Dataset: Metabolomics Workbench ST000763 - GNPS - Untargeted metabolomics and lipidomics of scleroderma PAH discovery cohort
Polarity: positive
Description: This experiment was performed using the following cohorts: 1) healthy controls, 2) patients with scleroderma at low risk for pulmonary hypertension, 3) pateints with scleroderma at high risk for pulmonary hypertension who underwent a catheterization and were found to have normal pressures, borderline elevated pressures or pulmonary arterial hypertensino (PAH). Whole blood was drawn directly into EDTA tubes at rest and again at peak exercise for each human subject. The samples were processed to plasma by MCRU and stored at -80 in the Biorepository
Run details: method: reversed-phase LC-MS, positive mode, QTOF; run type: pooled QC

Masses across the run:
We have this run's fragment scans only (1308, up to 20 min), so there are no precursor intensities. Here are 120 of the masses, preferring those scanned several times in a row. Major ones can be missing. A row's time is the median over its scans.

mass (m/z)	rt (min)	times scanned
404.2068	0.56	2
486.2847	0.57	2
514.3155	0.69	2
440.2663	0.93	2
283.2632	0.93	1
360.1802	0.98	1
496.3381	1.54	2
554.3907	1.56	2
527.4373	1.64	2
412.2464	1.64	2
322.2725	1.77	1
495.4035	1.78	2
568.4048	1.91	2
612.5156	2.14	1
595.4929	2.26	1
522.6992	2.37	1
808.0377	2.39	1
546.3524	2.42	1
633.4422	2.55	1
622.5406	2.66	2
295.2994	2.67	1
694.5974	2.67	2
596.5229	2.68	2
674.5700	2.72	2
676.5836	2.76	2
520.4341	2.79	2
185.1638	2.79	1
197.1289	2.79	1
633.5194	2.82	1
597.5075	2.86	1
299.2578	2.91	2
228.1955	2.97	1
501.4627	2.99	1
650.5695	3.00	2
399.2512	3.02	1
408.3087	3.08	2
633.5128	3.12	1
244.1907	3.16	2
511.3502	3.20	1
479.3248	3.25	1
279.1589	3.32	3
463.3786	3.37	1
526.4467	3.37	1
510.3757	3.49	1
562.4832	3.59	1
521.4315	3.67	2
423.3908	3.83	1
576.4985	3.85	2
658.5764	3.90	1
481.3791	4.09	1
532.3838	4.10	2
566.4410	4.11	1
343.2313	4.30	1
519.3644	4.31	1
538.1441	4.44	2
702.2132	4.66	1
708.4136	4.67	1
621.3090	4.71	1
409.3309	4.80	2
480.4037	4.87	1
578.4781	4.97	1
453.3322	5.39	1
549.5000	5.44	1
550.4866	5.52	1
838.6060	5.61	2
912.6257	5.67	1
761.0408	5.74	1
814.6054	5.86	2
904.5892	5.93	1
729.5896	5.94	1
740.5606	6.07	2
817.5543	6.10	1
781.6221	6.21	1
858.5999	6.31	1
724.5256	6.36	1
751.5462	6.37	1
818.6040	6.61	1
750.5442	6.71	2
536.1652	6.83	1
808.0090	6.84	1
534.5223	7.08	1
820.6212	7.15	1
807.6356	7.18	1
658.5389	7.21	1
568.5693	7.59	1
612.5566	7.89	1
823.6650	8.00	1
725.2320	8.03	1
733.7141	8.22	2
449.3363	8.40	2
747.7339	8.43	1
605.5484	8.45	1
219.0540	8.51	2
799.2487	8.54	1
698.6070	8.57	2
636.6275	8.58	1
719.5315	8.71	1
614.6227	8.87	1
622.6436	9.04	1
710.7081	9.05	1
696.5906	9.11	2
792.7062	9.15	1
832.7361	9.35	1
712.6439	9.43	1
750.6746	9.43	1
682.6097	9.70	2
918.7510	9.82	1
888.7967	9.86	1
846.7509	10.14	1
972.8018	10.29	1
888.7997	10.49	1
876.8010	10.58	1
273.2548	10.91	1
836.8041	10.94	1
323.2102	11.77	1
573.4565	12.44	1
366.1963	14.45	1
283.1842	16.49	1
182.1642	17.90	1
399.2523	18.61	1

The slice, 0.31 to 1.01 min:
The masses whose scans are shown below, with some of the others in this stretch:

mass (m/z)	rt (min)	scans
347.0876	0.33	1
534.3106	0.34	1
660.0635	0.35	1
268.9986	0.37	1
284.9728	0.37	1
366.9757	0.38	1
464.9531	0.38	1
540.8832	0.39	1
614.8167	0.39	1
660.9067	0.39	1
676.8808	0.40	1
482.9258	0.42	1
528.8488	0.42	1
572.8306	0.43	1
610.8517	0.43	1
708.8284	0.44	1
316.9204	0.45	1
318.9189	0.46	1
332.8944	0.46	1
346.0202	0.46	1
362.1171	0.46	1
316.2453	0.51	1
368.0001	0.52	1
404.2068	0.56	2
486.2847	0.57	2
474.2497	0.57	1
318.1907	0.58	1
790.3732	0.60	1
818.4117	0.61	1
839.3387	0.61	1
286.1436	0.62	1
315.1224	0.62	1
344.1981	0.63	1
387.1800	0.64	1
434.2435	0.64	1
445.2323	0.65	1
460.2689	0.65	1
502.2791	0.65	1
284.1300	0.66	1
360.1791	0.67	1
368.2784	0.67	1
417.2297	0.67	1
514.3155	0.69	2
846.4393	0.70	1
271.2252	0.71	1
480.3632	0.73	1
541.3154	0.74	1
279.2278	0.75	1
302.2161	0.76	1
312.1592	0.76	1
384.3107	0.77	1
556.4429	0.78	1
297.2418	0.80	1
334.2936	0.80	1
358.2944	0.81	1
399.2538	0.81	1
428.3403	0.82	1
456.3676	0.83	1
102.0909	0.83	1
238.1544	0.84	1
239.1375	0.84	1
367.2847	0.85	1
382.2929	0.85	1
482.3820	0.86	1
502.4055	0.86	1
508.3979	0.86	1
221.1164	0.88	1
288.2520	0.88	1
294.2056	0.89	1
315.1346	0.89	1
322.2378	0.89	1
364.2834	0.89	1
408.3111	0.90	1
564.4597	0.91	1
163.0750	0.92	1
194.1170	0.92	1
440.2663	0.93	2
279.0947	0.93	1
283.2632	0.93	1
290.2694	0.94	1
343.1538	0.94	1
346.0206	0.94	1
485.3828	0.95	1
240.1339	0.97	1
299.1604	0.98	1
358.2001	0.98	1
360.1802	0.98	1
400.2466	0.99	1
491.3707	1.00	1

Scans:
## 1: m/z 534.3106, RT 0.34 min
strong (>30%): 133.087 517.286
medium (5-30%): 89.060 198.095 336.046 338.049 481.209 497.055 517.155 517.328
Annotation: Losses from the precursor: NH3 to 517.286. Small ions: 89.060 C4H9O2+. No formula scored well. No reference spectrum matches.

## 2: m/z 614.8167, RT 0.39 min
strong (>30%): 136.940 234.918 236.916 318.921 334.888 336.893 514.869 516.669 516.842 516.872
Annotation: Reads as inorganic or metal-containing ion.

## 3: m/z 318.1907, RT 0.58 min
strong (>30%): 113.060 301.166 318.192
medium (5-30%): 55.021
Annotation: Formula only (level 4): ion C15H28NO6+; adduct uncertain.
Annotated peaks:
  m/z 113.060 C6H9O2+
  m/z 301.166 C15H25O6+ (NH3 lost)
  m/z 318.192 C15H28NO6+ precursor

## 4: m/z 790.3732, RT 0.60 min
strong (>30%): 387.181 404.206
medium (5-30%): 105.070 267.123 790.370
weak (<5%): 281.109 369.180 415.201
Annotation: Best ion formula, uncertain: C44H56NO12+. This ion alone may not settle the call.
Annotated peaks:
  m/z 105.070 C8H9+
  m/z 267.123 C14H19O5+
  m/z 387.181 C22H27O6+
  m/z 404.206 C22H30NO6+

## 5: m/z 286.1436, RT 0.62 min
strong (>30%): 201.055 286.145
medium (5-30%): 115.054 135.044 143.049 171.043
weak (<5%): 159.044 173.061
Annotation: C17H19NO3, seen as [M+H]+. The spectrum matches Piperine, C1CCCCN1C(=O)C=CC=Cc1ccc2c(c1)OCO2 (MSI level 2).
Annotated peaks:
  m/z 115.054 C9H7+
  m/z 135.044 C8H7O2+
  m/z 143.049 C10H7O+
  m/z 159.044 C10H7O2+
  m/z 171.043 C11H7O2+
  m/z 173.061 C11H9O2+
  m/z 201.055 C12H9O3+ (C5H11N lost)
  m/z 286.145 C17H20NO3+ precursor

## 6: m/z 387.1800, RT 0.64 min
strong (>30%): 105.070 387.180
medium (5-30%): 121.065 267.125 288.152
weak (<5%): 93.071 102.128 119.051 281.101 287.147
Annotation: Tentatively Cc1ccc(C2OC3COC(c4ccc(C)cc4)OC3C(C(O)CO)O2)cc1 (C22H26O6, [M+H]+). This scan alone may not settle the call.
Annotated peaks:
  m/z 105.070 C8H9+
  m/z 121.065 C8H9O+
  m/z 281.101 C14H17O6+
  m/z 288.152 C21H20O+•
  m/z 387.180 C22H27O6+ precursor
Ranked candidates for C22H26O6 [M+H]+:
  Cc1ccc(C2OC3COC(c4ccc(C)cc4)OC3C(C(O)CO)O2)cc1: 0.56
  Cc1ccc(COC2OC3COC(c4ccc(C)cc4)OC3C(O)C2O)cc1: 0.04
  none of these: 0.40

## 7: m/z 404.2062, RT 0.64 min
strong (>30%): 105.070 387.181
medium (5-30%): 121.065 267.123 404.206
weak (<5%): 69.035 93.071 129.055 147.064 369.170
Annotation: Appears at about the same time as scan 6, and the two masses fit one molecule, C22H26O6, as [M+H]+ there and [M+NH4]+ here. So this ion is probably C22H30NO6+.
Annotated peaks:
  m/z 105.070 C8H9+
  m/z 121.065 C8H9O+
  m/z 129.055 C6H9O3+
  m/z 147.064 C6H11O4+
  m/z 267.123 C14H19O5+
  m/z 387.181 C22H27O6+ (NH3 lost)
  m/z 404.206 C22H30NO6+ precursor
Ranked candidates for C22H26O6 [M+NH4]+:
  Cc1ccc(C2OC3COC(c4ccc(C)cc4)OC3C(C(O)CO)O2)cc1: 0.47
  Cc1cccc(C2OC3COC(c4cccc(C)c4)OC3C(C(O)CO)O2)c1: 0.06
  Cc1ccccc1C1OC2COC(c3ccccc3C)OC2C(C(O)CO)O1: 0.05
  Cc1ccc(C2OCC(C3OC(c4ccc(C)cc4)OC3C(O)CO)O2)cc1: 0.04
  none of these: 0.38

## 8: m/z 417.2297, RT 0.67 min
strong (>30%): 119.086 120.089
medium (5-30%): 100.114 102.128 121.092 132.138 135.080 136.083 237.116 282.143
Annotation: Small ions: 132.138 C7H18NO+, 119.086 C9H11+, 102.128 C6H16N+. No formula scored well. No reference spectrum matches.

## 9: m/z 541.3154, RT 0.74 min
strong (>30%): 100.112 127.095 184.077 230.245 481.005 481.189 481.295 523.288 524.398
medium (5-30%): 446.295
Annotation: Losses from the precursor: C2H4O2 to 481.295. Small ions: 100.112 C6H14N+. No formula scored well. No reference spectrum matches.

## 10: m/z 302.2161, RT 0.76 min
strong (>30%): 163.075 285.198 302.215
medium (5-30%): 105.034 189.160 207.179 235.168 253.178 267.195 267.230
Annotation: No formula scored well. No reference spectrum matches.

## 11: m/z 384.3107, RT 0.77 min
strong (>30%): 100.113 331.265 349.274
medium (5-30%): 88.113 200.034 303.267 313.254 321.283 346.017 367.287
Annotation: Ion formula C22H42NO4+; adduct and structure open.
Annotated peaks:
  m/z 303.267 C21H35O+
  m/z 313.254 C22H33O+
  m/z 331.265 C22H35O2+ (2 H2O + NH3 lost)
  m/z 349.274 C22H37O3+ (H2O + NH3 lost)
  m/z 367.287 C22H39O4+ (NH3 lost)

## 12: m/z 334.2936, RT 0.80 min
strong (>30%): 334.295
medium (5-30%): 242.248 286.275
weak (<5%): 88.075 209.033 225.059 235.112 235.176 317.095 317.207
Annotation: Small ions: 88.075 C4H10NO+. No formula scored well. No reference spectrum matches.

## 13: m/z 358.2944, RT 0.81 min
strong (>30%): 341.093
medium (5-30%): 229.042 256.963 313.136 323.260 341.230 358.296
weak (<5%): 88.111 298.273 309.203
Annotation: Best ion formula, uncertain: C20H40NO4+. This scan alone may not settle the call. Much of the strong signal is not assigned to this ion.

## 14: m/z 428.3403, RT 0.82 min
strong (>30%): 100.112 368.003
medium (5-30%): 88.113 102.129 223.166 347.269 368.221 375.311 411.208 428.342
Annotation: Small ions: 100.112 C6H14N+. No formula scored well. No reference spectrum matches.

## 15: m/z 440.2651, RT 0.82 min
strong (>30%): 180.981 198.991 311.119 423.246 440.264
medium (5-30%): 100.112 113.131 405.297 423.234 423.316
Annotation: Small ions: 100.112 C6H14N+. No formula scored well. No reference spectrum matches.

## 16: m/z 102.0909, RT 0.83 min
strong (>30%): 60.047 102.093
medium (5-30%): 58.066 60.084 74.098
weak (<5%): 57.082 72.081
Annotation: Best ion formula, uncertain: C5H12NO+.

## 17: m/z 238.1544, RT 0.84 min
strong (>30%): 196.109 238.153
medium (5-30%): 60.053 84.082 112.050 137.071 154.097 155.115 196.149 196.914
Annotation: Losses from the precursor: C3H6 to 196.109. Small ions: 154.097 C7H12N3O+. No formula scored well. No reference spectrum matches.

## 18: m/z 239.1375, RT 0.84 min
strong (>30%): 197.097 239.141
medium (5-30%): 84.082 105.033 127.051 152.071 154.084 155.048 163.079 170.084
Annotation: No formula scored well. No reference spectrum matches.

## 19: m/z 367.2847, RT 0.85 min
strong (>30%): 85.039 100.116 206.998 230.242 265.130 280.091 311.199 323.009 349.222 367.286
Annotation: Small ions: 85.039 C3H5N2O+. No formula scored well. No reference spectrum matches.

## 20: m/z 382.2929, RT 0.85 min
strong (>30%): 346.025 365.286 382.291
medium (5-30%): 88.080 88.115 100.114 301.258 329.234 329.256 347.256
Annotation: Best ion formula, uncertain: C22H40NO4+. This scan alone may not settle the call.

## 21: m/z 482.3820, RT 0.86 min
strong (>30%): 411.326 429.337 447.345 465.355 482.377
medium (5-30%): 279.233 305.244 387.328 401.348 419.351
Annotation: Losses from the precursor: NH3 to 465.355, H2O + NH3 to 447.345. Ranked ion formulas (unconfirmed): C28H52NO5+, score 0.88. If right, neutral C28H48O5, [M+NH4]+. Assuming C28H52NO5+: fragment formulas: 465.355 C28H49O5+, 447.345 C28H47O4+, 429.337 C28H45O3+, 419.351 C27H47O3+, 411.326 C28H43O2+, 387.328 C26H43O2+, 279.233 C18H31O2+. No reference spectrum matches.

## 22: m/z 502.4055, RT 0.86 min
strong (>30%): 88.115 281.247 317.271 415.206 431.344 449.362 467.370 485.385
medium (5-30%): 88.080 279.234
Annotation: Losses from the precursor: H2O + NH3 to 467.370. No formula scored well. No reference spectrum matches.

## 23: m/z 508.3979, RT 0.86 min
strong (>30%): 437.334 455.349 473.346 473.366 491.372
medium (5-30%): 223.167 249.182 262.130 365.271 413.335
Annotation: Best ion formula, uncertain: C30H54NO5+.

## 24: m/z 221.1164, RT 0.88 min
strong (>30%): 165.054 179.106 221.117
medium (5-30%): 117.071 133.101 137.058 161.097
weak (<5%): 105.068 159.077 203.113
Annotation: Ion formula C13H17O3+; adduct and structure open. This scan alone may not settle the call.

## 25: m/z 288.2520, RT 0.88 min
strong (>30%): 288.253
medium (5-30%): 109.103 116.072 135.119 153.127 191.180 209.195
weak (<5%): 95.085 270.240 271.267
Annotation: Best ion formula, uncertain: C16H34NO3+. This scan alone may not settle the call.

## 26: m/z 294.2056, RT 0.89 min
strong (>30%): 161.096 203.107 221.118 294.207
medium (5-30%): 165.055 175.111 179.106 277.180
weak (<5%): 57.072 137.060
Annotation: Ion formula C17H28NO3+; adduct and structure open. Class: Benzene and substituted derivatives.
Annotated peaks:
  m/z 161.096 C11H13O+
  m/z 165.055 C9H9O3+
  m/z 175.111 C12H15O+
  m/z 179.106 C11H15O2+
  m/z 221.118 C13H17O3+ (C4H11N lost)
  m/z 277.180 C17H25O3+ (NH3 lost)
  m/z 294.207 C17H28NO3+ precursor

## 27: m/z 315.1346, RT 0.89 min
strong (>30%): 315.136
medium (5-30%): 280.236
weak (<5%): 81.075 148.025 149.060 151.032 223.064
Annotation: Best ion formula, uncertain: C17H24KO3+. This ion alone may not settle the call.

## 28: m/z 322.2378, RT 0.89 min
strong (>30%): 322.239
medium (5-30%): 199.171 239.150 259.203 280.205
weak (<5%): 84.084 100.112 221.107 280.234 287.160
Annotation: Best ion formula, uncertain: C19H32NO3+. This scan alone may not settle the call.

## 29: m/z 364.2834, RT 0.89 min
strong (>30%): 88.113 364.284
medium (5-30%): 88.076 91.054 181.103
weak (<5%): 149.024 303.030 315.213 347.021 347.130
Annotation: Ion formula C22H38NO3+; adduct and structure open.
Annotated peaks:
  m/z 88.076 C4H10NO+
  m/z 88.113 C5H14N+
  m/z 91.054 C7H7+
  m/z 364.284 C22H38NO3+ precursor

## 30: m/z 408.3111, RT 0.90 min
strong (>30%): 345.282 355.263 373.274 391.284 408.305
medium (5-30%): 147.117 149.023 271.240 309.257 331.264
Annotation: Losses from the precursor: H2O + NH3 to 373.274. Ranked ion formulas (unconfirmed): C24H42NO4+, score 0.85. Assuming C24H42NO4+: fragments: 391.284 C24H39O4+, 373.274 C24H37O3+, 355.263 C24H35O2+, 331.264 C22H35O2+, 309.257 C23H33+, 149.023 C8H5O3+, 147.117 C11H15+. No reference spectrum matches.

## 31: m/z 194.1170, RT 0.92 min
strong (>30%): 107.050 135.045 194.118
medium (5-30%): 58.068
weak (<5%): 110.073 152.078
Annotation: Ion formula C11H16NO2+; adduct and structure open.
Annotated peaks:
  m/z 107.050 C7H7O+ (C4H9NO lost)
  m/z 135.045 C8H7O2+ (C3H9N lost)
  m/z 194.118 C11H16NO2+ precursor

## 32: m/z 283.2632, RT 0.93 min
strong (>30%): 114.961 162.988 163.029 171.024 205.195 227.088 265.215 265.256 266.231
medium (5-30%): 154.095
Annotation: Best ion formula, uncertain: C18H35O2+.

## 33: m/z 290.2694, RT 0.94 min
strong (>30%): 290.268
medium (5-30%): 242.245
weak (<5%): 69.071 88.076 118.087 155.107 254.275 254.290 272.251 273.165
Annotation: Best ion formula, uncertain: C16H36NO3+. This scan alone may not settle the call.

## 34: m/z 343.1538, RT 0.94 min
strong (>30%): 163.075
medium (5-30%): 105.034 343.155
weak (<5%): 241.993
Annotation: Tentatively Di(propylene glycol) dibenzoate, CC(COCC(C)OC(=O)c1ccccc1)OC(=O)c1ccccc1 (C20H22O5, [M+H]+). Class: Benzene and substituted derivatives.
Annotated peaks:
  m/z 105.034 C7H5O+
  m/z 163.075 C10H11O2+
  m/z 343.155 C20H23O5+ precursor
Ranked candidates for C20H22O5 [M+H]+:
  Di(propylene glycol) dibenzoate, CC(COCC(C)OC(=O)c1ccccc1)OC(=O)c1ccccc1: 0.69
  2-(2-benzoyloxypropoxy)propyl benzoate, CC(COC(=O)c1ccccc1)OCC(C)OC(=O)c1ccccc1: 0.09
  3-(3-benzoyloxypropoxy)propyl benzoate, O=C(OCCCOCCCOC(=O)c1ccccc1)c1ccccc1: 0.08
  2-(1-benzoyloxypropan-2-yloxy)propyl benzoate, CC(COC(=O)c1ccccc1)OC(C)COC(=O)c1ccccc1: 0.08
  none of these: 0.06

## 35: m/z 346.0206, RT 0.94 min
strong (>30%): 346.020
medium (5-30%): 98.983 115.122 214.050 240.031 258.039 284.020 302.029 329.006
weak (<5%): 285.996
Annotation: Reads as metal adduct ion.

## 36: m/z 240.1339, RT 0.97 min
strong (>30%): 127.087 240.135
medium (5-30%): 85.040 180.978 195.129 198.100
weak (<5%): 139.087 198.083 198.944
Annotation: Best ion formula, uncertain: C11H18N3O3+.
Annotated peaks:
  m/z 85.040 C3H5N2O+
  m/z 127.087 C6H11N2O+
  m/z 198.100 C9H14N2O3+•
  m/z 240.135 C11H18N3O3+ precursor

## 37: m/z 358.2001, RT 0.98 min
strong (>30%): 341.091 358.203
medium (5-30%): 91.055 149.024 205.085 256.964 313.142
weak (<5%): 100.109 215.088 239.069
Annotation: Best ion formula, uncertain: C21H28NO4+. The call may need more than this one scan.

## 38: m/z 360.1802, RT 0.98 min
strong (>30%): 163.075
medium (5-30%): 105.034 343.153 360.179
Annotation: Elutes with scan 34, and the two masses fit one molecule, C20H22O5, as [M+H]+ there and [M+NH4]+ here. Tentatively Di(propylene glycol) dibenzoate, CC(COCC(C)OC(=O)c1ccccc1)OC(=O)c1ccccc1 or a related isomer (C20H22O5, [M+NH4]+).
Annotated peaks:
  m/z 105.034 C7H5O+
  m/z 163.075 C10H11O2+
  m/z 343.153 C20H23O5+ (NH3 lost)
  m/z 360.179 C20H26NO5+ precursor
Ranked candidates for C20H22O5 [M+NH4]+:
  Di(propylene glycol) dibenzoate, CC(COCC(C)OC(=O)c1ccccc1)OC(=O)c1ccccc1: 0.40
  3-(3-benzoyloxypropoxy)propyl benzoate, O=C(OCCCOCCCOC(=O)c1ccccc1)c1ccccc1: 0.08
  2-(2-benzoyloxypropoxy)propyl benzoate, CC(COC(=O)c1ccccc1)OCC(C)OC(=O)c1ccccc1: 0.04
  2-(1-benzoyloxypropan-2-yloxy)propyl benzoate, CC(COC(=O)c1ccccc1)OC(C)COC(=O)c1ccccc1: 0.03
  none of these: 0.45

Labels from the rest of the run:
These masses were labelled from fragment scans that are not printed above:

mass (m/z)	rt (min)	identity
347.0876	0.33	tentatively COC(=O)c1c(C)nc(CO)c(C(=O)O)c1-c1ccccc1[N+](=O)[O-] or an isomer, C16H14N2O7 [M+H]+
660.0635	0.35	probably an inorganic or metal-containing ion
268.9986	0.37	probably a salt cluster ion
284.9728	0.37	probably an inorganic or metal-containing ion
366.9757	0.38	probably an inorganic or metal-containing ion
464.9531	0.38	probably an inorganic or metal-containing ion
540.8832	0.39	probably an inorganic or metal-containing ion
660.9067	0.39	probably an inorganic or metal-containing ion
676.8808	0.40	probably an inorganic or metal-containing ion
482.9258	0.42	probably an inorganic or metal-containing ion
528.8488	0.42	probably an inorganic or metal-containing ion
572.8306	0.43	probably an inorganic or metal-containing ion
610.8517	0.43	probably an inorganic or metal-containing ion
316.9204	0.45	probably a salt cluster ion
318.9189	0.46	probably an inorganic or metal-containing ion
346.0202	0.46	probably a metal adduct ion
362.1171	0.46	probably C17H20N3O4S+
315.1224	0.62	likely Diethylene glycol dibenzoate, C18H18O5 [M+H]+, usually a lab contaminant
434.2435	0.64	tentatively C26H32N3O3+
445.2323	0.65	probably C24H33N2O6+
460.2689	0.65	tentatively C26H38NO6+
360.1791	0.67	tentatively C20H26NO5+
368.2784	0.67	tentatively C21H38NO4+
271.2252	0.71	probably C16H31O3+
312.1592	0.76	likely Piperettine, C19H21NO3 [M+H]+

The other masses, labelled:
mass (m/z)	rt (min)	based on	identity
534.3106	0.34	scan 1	unassigned
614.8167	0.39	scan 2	probably an inorganic or metal-containing ion
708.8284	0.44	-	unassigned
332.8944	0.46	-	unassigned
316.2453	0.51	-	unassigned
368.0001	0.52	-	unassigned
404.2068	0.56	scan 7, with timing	probably [M+NH4]+ of the molecule that gives 387.1800 (C22H26O6)
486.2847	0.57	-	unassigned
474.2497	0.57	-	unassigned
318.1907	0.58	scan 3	C15H28NO6+
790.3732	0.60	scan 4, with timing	probably [2M+NH4]+ of the molecule that gives 387.1800 (C22H26O6)
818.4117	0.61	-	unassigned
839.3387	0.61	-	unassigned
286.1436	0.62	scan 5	putatively Piperine, C17H19NO3 [M+H]+
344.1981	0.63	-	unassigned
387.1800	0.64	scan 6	tentatively Cc1ccc(C2OC3COC(c4ccc(C)cc4)OC3C(C(O)CO)O2)cc1, C22H26O6 [M+H]+
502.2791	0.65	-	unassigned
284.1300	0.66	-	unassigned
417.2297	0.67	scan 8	unassigned
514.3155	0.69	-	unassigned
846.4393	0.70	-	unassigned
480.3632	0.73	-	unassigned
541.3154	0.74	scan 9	unassigned
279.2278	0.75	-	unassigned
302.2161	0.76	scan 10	unassigned
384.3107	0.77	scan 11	C22H42NO4+
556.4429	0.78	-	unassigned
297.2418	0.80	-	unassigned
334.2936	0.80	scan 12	unassigned
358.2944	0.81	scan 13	tentatively C20H40NO4+ (the spectrum may be mixed)
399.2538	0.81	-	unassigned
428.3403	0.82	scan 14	unassigned
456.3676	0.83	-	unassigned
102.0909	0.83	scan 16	tentatively C5H12NO+
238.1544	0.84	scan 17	unassigned
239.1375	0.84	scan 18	unassigned
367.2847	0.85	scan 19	unassigned
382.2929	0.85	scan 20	tentatively C22H40NO4+
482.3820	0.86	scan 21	unassigned
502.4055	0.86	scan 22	unassigned
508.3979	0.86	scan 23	tentatively C30H54NO5+
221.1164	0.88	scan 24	probably C13H17O3+
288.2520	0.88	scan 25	tentatively C16H34NO3+
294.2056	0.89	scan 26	C17H28NO3+
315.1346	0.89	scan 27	tentatively C17H24KO3+
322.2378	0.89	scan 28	tentatively C19H32NO3+
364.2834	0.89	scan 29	C22H38NO3+
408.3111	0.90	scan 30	unassigned
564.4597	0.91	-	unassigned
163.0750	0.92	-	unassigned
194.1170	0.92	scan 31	C11H16NO2+
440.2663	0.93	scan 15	unassigned
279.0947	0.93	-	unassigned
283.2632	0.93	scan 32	tentatively C18H35O2+
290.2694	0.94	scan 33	tentatively C16H36NO3+
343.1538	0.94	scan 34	tentatively Di(propylene glycol) dibenzoate, C20H22O5 [M+H]+, usually a lab contaminant
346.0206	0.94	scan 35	probably a metal adduct ion
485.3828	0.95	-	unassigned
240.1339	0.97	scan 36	tentatively C11H18N3O3+
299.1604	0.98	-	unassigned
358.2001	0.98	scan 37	tentatively C21H28NO4+
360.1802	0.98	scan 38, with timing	probably [M+NH4]+ of the molecule that gives 343.1538 (tentatively Di(propylene glycol) dibenzoate), usually a lab contaminant
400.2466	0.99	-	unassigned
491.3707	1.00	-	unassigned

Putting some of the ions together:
- At 0.64 min, 3 masses probably come from one molecule, tentatively Cc1ccc(C2OC3COC(c4ccc(C)cc4)OC3C(C(O)CO)O2)cc1 (C22H26O6): 387.1800 [M+H]+, 404.2068 [M+NH4]+ and 790.3732 [2M+NH4]+.
- At 0.94 min, 2 masses probably come from one molecule, tentatively Di(propylene glycol) dibenzoate (C20H22O5), usually a lab contaminant: 343.1538 [M+H]+ and 360.1802 [M+NH4]+.